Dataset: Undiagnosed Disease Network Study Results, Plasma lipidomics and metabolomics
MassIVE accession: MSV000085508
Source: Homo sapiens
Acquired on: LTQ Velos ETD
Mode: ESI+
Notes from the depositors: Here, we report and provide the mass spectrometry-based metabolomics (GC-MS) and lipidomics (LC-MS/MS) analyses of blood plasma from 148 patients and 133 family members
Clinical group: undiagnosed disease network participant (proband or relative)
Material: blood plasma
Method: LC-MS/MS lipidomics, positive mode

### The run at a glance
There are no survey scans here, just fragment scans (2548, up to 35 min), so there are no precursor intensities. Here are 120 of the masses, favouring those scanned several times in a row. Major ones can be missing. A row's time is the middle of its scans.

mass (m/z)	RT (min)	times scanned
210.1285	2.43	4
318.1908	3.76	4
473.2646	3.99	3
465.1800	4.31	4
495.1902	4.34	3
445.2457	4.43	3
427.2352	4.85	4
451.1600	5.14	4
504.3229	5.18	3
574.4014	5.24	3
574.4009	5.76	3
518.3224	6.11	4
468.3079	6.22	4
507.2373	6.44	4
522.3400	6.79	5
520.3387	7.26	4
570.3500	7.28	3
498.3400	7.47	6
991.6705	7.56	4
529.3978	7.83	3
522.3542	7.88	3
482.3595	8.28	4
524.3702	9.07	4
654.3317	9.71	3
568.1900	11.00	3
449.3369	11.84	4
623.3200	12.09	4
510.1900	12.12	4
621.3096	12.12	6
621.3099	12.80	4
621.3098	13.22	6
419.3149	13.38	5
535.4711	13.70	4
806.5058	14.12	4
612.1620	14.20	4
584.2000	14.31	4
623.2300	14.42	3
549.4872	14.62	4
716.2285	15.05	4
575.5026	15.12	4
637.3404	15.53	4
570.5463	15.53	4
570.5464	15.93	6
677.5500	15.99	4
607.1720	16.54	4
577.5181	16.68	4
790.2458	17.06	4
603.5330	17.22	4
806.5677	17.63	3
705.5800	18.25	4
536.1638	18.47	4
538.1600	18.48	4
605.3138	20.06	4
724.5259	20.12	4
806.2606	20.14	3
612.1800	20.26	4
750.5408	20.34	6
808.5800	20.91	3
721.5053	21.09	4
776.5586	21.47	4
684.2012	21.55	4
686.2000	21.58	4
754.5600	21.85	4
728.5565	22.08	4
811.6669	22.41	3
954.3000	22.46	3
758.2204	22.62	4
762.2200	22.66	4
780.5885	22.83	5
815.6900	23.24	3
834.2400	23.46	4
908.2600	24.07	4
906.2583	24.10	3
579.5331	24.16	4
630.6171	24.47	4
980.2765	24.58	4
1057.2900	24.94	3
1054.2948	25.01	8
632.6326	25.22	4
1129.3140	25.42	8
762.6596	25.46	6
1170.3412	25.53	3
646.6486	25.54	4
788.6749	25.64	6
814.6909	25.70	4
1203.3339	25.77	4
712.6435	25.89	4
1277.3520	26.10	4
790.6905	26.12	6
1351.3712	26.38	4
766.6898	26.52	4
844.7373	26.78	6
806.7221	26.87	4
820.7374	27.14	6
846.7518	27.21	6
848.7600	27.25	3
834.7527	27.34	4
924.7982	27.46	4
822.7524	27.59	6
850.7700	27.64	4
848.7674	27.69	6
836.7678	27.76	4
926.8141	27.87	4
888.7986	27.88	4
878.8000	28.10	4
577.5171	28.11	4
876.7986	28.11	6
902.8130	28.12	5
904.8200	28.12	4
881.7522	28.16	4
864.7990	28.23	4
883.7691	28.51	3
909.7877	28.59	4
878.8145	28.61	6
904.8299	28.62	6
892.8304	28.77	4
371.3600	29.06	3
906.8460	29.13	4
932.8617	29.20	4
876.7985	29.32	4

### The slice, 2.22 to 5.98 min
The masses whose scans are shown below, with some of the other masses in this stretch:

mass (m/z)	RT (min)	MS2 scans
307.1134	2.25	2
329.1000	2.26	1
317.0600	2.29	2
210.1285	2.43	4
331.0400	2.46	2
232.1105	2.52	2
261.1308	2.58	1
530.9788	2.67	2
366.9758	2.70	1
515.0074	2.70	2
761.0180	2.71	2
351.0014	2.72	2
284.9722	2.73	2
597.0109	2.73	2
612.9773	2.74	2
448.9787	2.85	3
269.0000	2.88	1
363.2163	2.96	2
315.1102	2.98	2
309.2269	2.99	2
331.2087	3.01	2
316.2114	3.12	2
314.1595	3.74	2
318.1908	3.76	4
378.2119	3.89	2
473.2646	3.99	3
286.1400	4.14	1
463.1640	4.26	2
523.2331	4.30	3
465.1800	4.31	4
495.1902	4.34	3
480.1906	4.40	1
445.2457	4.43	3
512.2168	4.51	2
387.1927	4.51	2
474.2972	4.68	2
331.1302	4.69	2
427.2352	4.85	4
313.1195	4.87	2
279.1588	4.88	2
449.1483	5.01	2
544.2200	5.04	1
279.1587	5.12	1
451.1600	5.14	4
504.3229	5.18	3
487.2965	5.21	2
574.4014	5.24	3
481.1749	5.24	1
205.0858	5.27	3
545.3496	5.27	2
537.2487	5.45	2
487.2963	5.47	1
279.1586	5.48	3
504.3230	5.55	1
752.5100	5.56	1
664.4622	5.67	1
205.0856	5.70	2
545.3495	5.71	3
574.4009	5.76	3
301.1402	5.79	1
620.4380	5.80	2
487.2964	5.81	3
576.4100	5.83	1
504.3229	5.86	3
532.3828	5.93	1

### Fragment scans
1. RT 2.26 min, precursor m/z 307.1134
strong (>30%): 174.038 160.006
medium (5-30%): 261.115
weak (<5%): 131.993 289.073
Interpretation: The ion is C11H19N2O8+. A better scan would help confirm this.

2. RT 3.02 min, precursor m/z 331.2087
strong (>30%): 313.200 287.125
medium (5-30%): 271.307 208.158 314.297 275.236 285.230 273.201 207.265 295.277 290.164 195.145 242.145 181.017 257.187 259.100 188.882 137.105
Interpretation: Best ion formula, uncertain: C15H32NaO6+. This ion alone may not settle the call. Much of the strong signal is not assigned to this ion.

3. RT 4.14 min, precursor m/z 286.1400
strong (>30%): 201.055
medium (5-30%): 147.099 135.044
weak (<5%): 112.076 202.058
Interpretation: Formula candidates: C10H25NO6P+ 0.16.

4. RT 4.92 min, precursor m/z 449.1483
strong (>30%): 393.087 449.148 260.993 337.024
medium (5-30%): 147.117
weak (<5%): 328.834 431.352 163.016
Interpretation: Mass differences fit C4H8 to 393.087. Small ions: 147.117 C11H15+. Formula candidates: C19H31O8P2+ 0.33; C24H27NaO5P+ 0.12.

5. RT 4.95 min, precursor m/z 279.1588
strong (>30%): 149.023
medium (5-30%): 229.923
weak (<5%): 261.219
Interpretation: C16H23O4+; most likely C16H22O4 as [M+H]+. No structure assigned. Class: Benzene and substituted derivatives.
Peaks:
m/z 149.023 C8H5O3+

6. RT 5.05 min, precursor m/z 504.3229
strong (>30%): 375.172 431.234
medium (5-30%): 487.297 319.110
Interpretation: Best ion formula, uncertain: C29H47NO4P+.
Peaks:
m/z 487.297 C29H44O4P+ (loss of NH3)
m/z 431.234 C25H36O4P+ (loss of C4H11N)
m/z 375.172 C21H28O4P+
m/z 319.110 C17H20O4P+
Candidates for C29H43O4P [M+NH4]+, with the chance of each:
0.47 CC(C)(C)c1cc2c(c(C(C)(C)C)c1)OP(=O)(O)Oc1c(cc(C(C)(C)C)cc1C(C)(C)C)C2
0.53 something else

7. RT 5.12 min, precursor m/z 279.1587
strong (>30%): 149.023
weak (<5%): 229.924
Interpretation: C16H23O4+; most likely C16H22O4 as [M+H]+. No structure assigned. Class: Benzene and substituted derivatives.
Peaks:
m/z 149.023 C8H5O3+

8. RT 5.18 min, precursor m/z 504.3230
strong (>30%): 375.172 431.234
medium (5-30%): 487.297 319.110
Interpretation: Best ion formula, uncertain: C29H47NO4P+.
Peaks:
m/z 487.297 C29H44O4P+ (loss of NH3)
m/z 431.234 C25H36O4P+ (loss of C4H11N)
m/z 375.172 C21H28O4P+
m/z 319.110 C17H20O4P+
Candidates for C29H43O4P [M+NH4]+, with the chance of each:
0.47 CC(C)(C)c1cc2c(c(C(C)(C)C)c1)OP(=O)(O)Oc1c(cc(C(C)(C)C)cc1C(C)(C)C)C2
0.53 something else

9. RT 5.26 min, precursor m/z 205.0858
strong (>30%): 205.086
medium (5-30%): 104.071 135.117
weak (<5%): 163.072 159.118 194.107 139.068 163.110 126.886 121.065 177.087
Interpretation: Best ion formula, uncertain: C12H13O3+. A better scan would help confirm this.

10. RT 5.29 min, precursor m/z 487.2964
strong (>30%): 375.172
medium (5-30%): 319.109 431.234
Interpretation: Tentatively CC(C)(C)c1cc2c(c(C(C)(C)C)c1)OP(=O)(O)Oc1c(cc(C(C)(C)C)cc1C(C)(C)C)C2 (C29H43O4P, [M+H]+). Class: Organic phosphoric acids and derivatives.
Peaks:
m/z 431.234 C25H36O4P+ (loss of C4H8)
m/z 375.172 C21H28O4P+
m/z 319.109 C17H20O4P+
Candidates for C29H43O4P [M+H]+, with the chance of each:
0.53 CC(C)(C)c1cc2c(c(C(C)(C)C)c1)OP(=O)(O)Oc1c(cc(C(C)(C)C)cc1C(C)(C)C)C2
0.04 CC(C)(C)c1ccc2c(C(C)(C)C)c1Cc1c(C(C)(C)C)ccc(c1C(C)(C)C)OP(=O)(O)O2
0.04 COP1(=O)Oc2c(cc(C(C)(C)C)cc2C(C)(C)C)-c2cc(C(C)(C)C)cc(C(C)(C)C)c2O1
0.04 CC(C)(C)c1cc2c(c(C(C)(C)C)c1)Cc1c(cc(C(C)(C)C)cc1C(C)(C)C)OP(=O)(O)O2
0.35 something else

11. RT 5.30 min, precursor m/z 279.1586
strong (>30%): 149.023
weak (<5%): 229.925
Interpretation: C16H23O4+; most likely C16H22O4 as [M+H]+. No structure assigned. Class: Benzene and substituted derivatives.
Peaks:
m/z 149.023 C8H5O3+

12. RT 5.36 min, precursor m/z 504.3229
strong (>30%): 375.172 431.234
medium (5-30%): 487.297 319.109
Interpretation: Comes out with scan 10, and together they fit one molecule, C29H43O4P, as [M+H]+ there and [M+NH4]+ here. The ion is then C29H47NO4P+.
Peaks:
m/z 487.297 C29H44O4P+ (loss of NH3)
m/z 431.234 C25H36O4P+ (loss of C4H11N)
m/z 375.172 C21H28O4P+
m/z 319.109 C17H20O4P+
Candidates for C29H43O4P [M+NH4]+, with the chance of each:
0.47 CC(C)(C)c1cc2c(c(C(C)(C)C)c1)OP(=O)(O)Oc1c(cc(C(C)(C)C)cc1C(C)(C)C)C2
0.53 something else

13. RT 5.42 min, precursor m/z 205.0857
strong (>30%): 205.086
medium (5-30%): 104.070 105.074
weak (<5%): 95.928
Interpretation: Best ion formula, uncertain: C12H13O3+. A better scan would help confirm this.

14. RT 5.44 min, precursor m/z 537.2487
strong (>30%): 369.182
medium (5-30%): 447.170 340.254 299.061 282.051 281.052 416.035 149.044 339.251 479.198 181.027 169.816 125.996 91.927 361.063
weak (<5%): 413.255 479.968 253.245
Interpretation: Best ion formula, uncertain: C32H33N4O4+. This spectrum alone may not be enough to confirm it.
Peaks:
m/z 447.170 C29H23N2O3+ (loss of C3H10N2O)
m/z 369.182 C24H23N3O+•
m/z 282.051 C14H8N3O4+
Candidates for C16H16N2O2 [2M+H]+, with the chance of each:
0.24 Rugulovasine B, CNC1Cc2c[nH]c3cccc(c23)C12C=C(C)C(=O)O2
0.06 CC1=CC2(O)c3cccc4[nH]cc(c34)CC2N(C)C1=O
0.70 something else

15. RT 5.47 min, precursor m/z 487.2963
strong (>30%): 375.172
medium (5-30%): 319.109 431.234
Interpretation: Tentatively CC(C)(C)c1cc2c(c(C(C)(C)C)c1)OP(=O)(O)Oc1c(cc(C(C)(C)C)cc1C(C)(C)C)C2 (C29H43O4P, [M+H]+). Class: Organic phosphoric acids and derivatives.
Peaks:
m/z 431.234 C25H36O4P+ (loss of C4H8)
m/z 375.172 C21H28O4P+
m/z 319.109 C17H20O4P+
Candidates for C29H43O4P [M+H]+, with the chance of each:
0.54 CC(C)(C)c1cc2c(c(C(C)(C)C)c1)OP(=O)(O)Oc1c(cc(C(C)(C)C)cc1C(C)(C)C)C2
0.04 CC(C)(C)c1ccc2c(C(C)(C)C)c1Cc1c(C(C)(C)C)ccc(c1C(C)(C)C)OP(=O)(O)O2
0.04 COP1(=O)Oc2c(cc(C(C)(C)C)cc2C(C)(C)C)-c2cc(C(C)(C)C)cc(C(C)(C)C)c2O1
0.04 CC(C)(C)c1cc2c(c(C(C)(C)C)c1)Cc1c(cc(C(C)(C)C)cc1C(C)(C)C)OP(=O)(O)O2
0.34 something else

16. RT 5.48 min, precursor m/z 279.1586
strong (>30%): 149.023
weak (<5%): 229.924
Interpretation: [M+H]+ of C16H22O4; a weak lead is Dibutyl phthalate, CCCCOC(=O)c1ccccc1C(=O)OCCCC or something close to it. Class: Benzene and substituted derivatives.
Peaks:
m/z 149.023 C8H5O3+

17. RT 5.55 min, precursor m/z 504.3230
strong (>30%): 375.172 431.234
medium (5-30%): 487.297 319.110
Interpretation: Comes out with scan 15, and the two masses fit one molecule, C29H43O4P, as [M+H]+ there and [M+NH4]+ here. That would make the ion C29H47NO4P+.
Peaks:
m/z 487.297 C29H44O4P+ (loss of NH3)
m/z 431.234 C25H36O4P+ (loss of C4H11N)
m/z 375.172 C21H28O4P+
m/z 319.110 C17H20O4P+
Candidates for C29H43O4P [M+NH4]+, with the chance of each:
0.47 CC(C)(C)c1cc2c(c(C(C)(C)C)c1)OP(=O)(O)Oc1c(cc(C(C)(C)C)cc1C(C)(C)C)C2
0.53 something else

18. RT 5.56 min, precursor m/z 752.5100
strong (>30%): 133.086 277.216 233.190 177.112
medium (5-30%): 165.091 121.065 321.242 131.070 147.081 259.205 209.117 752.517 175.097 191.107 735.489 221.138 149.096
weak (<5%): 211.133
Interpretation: C38H74NO13+; most likely C38H70O13 as [M+NH4]+. No structure assigned.
Peaks:
m/z 752.517 C38H74NO13+ (precursor)
m/z 735.489 C38H71O13+ (loss of NH3)
m/z 321.242 C20H33O3+
m/z 277.216 C18H29O2+
m/z 259.205 C18H27O+
m/z 233.190 C16H25O+
m/z 221.138 C10H21O5+
m/z 211.133 C12H19O3+
m/z 209.117 C12H17O3+
m/z 191.107 C12H15O2+
m/z 177.112 C8H17O4+
m/z 175.097 C8H15O4+
m/z 165.091 C10H13O2+
m/z 149.096 C10H13O+
m/z 147.081 C10H11O+
m/z 133.086 C6H13O3+
m/z 131.070 C6H11O3+
m/z 121.065 C8H9O+
Candidates for C38H70O13 [M+NH4]+, with the chance of each:
0.48 CC(C)(C)CC(C)(C)c1ccc(OCCOCCOCCOCCOCCOCCOCCOCCOCCOCCOCCOCCO)cc1
0.12 CCCCCCCCc1ccc(OCCOCCOCCOCCOCCOCCOCCOCCOCCOCCOCCOCCO)cc1
0.40 something else

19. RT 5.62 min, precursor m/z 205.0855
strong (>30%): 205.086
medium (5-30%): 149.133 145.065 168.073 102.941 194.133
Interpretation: Best ion formula, uncertain: C12H13O3+.

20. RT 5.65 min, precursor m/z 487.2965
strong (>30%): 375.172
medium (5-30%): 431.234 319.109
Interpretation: Tentatively CC(C)(C)c1cc2c(c(C(C)(C)C)c1)OP(=O)(O)Oc1c(cc(C(C)(C)C)cc1C(C)(C)C)C2 (C29H43O4P, [M+H]+). Class: Organic phosphoric acids and derivatives.
Peaks:
m/z 431.234 C25H36O4P+ (loss of C4H8)
m/z 375.172 C21H28O4P+
m/z 319.109 C17H20O4P+
Candidates for C29H43O4P [M+H]+, with the chance of each:
0.54 CC(C)(C)c1cc2c(c(C(C)(C)C)c1)OP(=O)(O)Oc1c(cc(C(C)(C)C)cc1C(C)(C)C)C2
0.04 CC(C)(C)c1ccc2c(C(C)(C)C)c1Cc1c(C(C)(C)C)ccc(c1C(C)(C)C)OP(=O)(O)O2
0.04 COP1(=O)Oc2c(cc(C(C)(C)C)cc2C(C)(C)C)-c2cc(C(C)(C)C)cc(C(C)(C)C)c2O1
0.04 CC(C)(C)c1cc2c(c(C(C)(C)C)c1)Cc1c(cc(C(C)(C)C)cc1C(C)(C)C)OP(=O)(O)O2
0.34 something else

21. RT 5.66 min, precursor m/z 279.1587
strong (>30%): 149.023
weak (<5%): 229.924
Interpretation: C16H23O4+; most likely C16H22O4 as [M+H]+. No structure assigned. Class: Benzene and substituted derivatives.
Peaks:
m/z 149.023 C8H5O3+

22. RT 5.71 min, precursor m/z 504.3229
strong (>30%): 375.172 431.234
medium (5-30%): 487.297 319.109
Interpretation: Appears at about the same time as scan 20, and the two masses fit one molecule, C29H43O4P, as [M+H]+ there and [M+NH4]+ here. The ion is then C29H47NO4P+.
Peaks:
m/z 487.297 C29H44O4P+ (loss of NH3)
m/z 431.234 C25H36O4P+ (loss of C4H11N)
m/z 375.172 C21H28O4P+
m/z 319.109 C17H20O4P+
Candidates for C29H43O4P [M+NH4]+, with the chance of each:
0.47 CC(C)(C)c1cc2c(c(C(C)(C)C)c1)OP(=O)(O)Oc1c(cc(C(C)(C)C)cc1C(C)(C)C)C2
0.53 something else

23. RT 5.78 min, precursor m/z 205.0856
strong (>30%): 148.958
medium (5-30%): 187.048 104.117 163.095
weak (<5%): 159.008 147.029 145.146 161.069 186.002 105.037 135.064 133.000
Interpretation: Best ion formula, uncertain: C12H13O3+. A better scan would help confirm this. Much of the strong signal is not assigned to this ion.

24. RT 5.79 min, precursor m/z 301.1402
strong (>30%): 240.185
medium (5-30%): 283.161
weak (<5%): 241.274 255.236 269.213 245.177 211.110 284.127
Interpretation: The ion is C16H22NaO4+. This ion alone may not settle the call. Much of the strong signal is not assigned to this ion.

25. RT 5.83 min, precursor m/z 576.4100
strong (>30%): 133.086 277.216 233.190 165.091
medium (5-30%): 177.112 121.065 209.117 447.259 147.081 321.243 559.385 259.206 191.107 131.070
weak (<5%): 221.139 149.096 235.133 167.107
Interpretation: Tentatively Anapoe-X-114, CC(C)(C)CC(C)(C)c1ccc(OCCOCCOCCOCCOCCOCCOCCOCCO)cc1 (C30H54O9, [M+NH4]+). Class: Benzene and substituted derivatives.
Peaks:
m/z 559.385 C30H55O9+ (loss of NH3)
m/z 447.259 C22H39O9+
m/z 277.216 C18H29O2+
m/z 259.206 C18H27O+
m/z 233.190 C16H25O+
m/z 221.139 C10H21O5+
m/z 209.117 C12H17O3+
m/z 191.107 C12H15O2+
m/z 177.112 C8H17O4+
m/z 165.091 C10H13O2+
m/z 149.096 C10H13O+
m/z 147.081 C10H11O+
m/z 133.086 C6H13O3+
m/z 131.070 C6H11O3+
m/z 121.065 C8H9O+
Candidates for C30H54O9 [M+NH4]+, with the chance of each:
0.61 Anapoe-X-114, CC(C)(C)CC(C)(C)c1ccc(OCCOCCOCCOCCOCCOCCOCCOCCO)cc1
0.39 something else

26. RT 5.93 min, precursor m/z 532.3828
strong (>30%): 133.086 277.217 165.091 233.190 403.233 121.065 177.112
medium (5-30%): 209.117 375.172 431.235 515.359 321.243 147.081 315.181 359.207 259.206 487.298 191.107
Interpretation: [M+NH4]+ of C28H50O8, probably CC(C)(C)CC(C)(C)c1ccc(OCCOCCOCCOCCOCCOCCOCCO)cc1. Class: Benzene and substituted derivatives.
Peaks:
m/z 515.359 C28H51O8+ (loss of NH3)
m/z 403.233 C20H35O8+
m/z 359.207 C18H31O7+
m/z 315.181 C16H27O6+
m/z 277.217 C18H29O2+
m/z 259.206 C18H27O+
m/z 233.190 C16H25O+
m/z 209.117 C12H17O3+
m/z 191.107 C12H15O2+
m/z 165.091 C10H13O2+
m/z 147.081 C10H11O+
m/z 121.065 C8H9O+
Candidates for C28H50O8 [M+NH4]+, with the chance of each:
0.73 CC(C)(C)CC(C)(C)c1ccc(OCCOCCOCCOCCOCCOCCOCCO)cc1
0.27 something else

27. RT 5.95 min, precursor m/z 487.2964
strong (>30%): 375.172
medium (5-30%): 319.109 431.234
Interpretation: Tentatively CC(C)(C)c1cc2c(c(C(C)(C)C)c1)OP(=O)(O)Oc1c(cc(C(C)(C)C)cc1C(C)(C)C)C2 (C29H43O4P, [M+H]+). Class: Organic phosphoric acids and derivatives.
Peaks:
m/z 431.234 C25H36O4P+ (loss of C4H8)
m/z 375.172 C21H28O4P+
m/z 319.109 C17H20O4P+
Candidates for C29H43O4P [M+H]+, with the chance of each:
0.54 CC(C)(C)c1cc2c(c(C(C)(C)C)c1)OP(=O)(O)Oc1c(cc(C(C)(C)C)cc1C(C)(C)C)C2
0.04 CC(C)(C)c1ccc2c(C(C)(C)C)c1Cc1c(C(C)(C)C)ccc(c1C(C)(C)C)OP(=O)(O)O2
0.04 COP1(=O)Oc2c(cc(C(C)(C)C)cc2C(C)(C)C)-c2cc(C(C)(C)C)cc(C(C)(C)C)c2O1
0.04 CC(C)(C)c1cc2c(c(C(C)(C)C)c1)Cc1c(cc(C(C)(C)C)cc1C(C)(C)C)OP(=O)(O)O2
0.34 something else

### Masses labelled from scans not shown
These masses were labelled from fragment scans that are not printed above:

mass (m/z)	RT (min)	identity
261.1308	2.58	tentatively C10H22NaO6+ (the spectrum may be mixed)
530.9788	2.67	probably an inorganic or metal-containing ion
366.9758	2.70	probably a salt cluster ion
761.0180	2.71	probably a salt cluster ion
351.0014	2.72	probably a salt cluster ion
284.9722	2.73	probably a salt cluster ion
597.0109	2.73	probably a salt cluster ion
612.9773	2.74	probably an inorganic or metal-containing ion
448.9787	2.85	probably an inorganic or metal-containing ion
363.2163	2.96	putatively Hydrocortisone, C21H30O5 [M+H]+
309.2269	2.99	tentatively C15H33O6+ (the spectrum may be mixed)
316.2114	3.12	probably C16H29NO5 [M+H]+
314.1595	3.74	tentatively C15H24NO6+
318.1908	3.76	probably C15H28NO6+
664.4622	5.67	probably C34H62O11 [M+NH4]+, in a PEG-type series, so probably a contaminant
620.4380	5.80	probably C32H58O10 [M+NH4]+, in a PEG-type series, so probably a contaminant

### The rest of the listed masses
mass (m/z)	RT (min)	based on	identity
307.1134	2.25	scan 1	probably C11H19N2O8+
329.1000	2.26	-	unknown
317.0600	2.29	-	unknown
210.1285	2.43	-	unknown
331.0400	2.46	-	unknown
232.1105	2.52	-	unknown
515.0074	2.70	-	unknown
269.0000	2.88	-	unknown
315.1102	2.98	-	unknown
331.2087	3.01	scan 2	tentatively C15H32NaO6+ (the spectrum may be mixed)
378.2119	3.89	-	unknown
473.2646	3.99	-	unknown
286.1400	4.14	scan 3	unknown
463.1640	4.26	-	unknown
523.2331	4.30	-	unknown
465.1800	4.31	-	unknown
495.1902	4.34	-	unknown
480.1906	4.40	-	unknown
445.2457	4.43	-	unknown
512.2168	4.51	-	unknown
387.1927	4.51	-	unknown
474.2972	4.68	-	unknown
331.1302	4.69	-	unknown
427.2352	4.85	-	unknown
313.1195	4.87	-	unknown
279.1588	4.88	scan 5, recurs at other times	probably C16H22O4 [M+H]+ (perhaps background, or a peak's tail)
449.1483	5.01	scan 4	unknown
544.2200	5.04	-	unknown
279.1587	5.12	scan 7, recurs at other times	probably C16H22O4 [M+H]+ (perhaps background, or a peak's tail)
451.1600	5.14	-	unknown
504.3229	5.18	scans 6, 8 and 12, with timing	probably [M+NH4]+ of the molecule that gives 487.2965 (C29H43O4P), usually a lab contaminant
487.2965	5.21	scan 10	tentatively CC(C)(C)c1cc2c(c(C(C)(C)C)c1)OP(=O)(O)Oc1c(cc(C(C)(C)C)cc1C(C)(C)C)C2, C29H43O4P [M+H]+, usually a lab contaminant
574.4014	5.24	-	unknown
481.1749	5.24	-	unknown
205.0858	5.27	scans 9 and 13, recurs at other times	tentatively C12H13O3+ (perhaps background, or a peak's tail)
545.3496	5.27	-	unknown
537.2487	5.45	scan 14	tentatively C32H33N4O4+
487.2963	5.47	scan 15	tentatively CC(C)(C)c1cc2c(c(C(C)(C)C)c1)OP(=O)(O)Oc1c(cc(C(C)(C)C)cc1C(C)(C)C)C2, C29H43O4P [M+H]+, usually a lab contaminant
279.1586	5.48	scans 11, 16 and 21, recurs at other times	tentatively Dibutyl phthalate or an isomer, C16H22O4 [M+H]+, usually a lab contaminant (perhaps background, or a peak's tail)
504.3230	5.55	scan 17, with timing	probably [M+NH4]+ of the molecule that gives 487.2963 (C29H43O4P), usually a lab contaminant
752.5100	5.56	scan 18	probably C38H70O13 [M+NH4]+
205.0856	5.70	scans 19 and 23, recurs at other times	tentatively C12H13O3+ (perhaps background, or a peak's tail)
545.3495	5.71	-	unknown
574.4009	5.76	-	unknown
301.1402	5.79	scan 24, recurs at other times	probably C16H22NaO4+ (the spectrum may be mixed) (perhaps background, or a peak's tail)
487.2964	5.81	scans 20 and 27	tentatively CC(C)(C)c1cc2c(c(C(C)(C)C)c1)OP(=O)(O)Oc1c(cc(C(C)(C)C)cc1C(C)(C)C)C2, C29H43O4P [M+H]+, usually a lab contaminant
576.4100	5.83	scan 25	tentatively Anapoe-X-114, C30H54O9 [M+NH4]+, usually a lab contaminant
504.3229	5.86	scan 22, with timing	probably [M+NH4]+ of the molecule that gives 487.2964 (C29H43O4P), usually a lab contaminant
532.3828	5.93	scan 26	likely CC(C)(C)CC(C)(C)c1ccc(OCCOCCOCCOCCOCCOCCOCCO)cc1, C28H50O8 [M+NH4]+, usually a lab contaminant

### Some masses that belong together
- At 5.21 min, 2 masses probably come from one molecule, tentatively CC(C)(C)c1cc2c(c(C(C)(C)C)c1)OP(=O)(O)Oc1c(cc(C(C)(C)C)cc1C(C)(C)C)C2 (C29H43O4P), usually a lab contaminant: 487.2965 [M+H]+ and 504.3229 [M+NH4]+.
- At 5.47 min, 2 masses probably come from one molecule, tentatively CC(C)(C)c1cc2c(c(C(C)(C)C)c1)OP(=O)(O)Oc1c(cc(C(C)(C)C)cc1C(C)(C)C)C2 (C29H43O4P), usually a lab contaminant: 487.2963 [M+H]+ and 504.3230 [M+NH4]+.
- At 5.81 min, 2 masses probably come from one molecule, tentatively CC(C)(C)c1cc2c(c(C(C)(C)C)c1)OP(=O)(O)Oc1c(cc(C(C)(C)C)cc1C(C)(C)C)C2 (C29H43O4P), usually a lab contaminant: 487.2964 [M+H]+ and 504.3229 [M+NH4]+.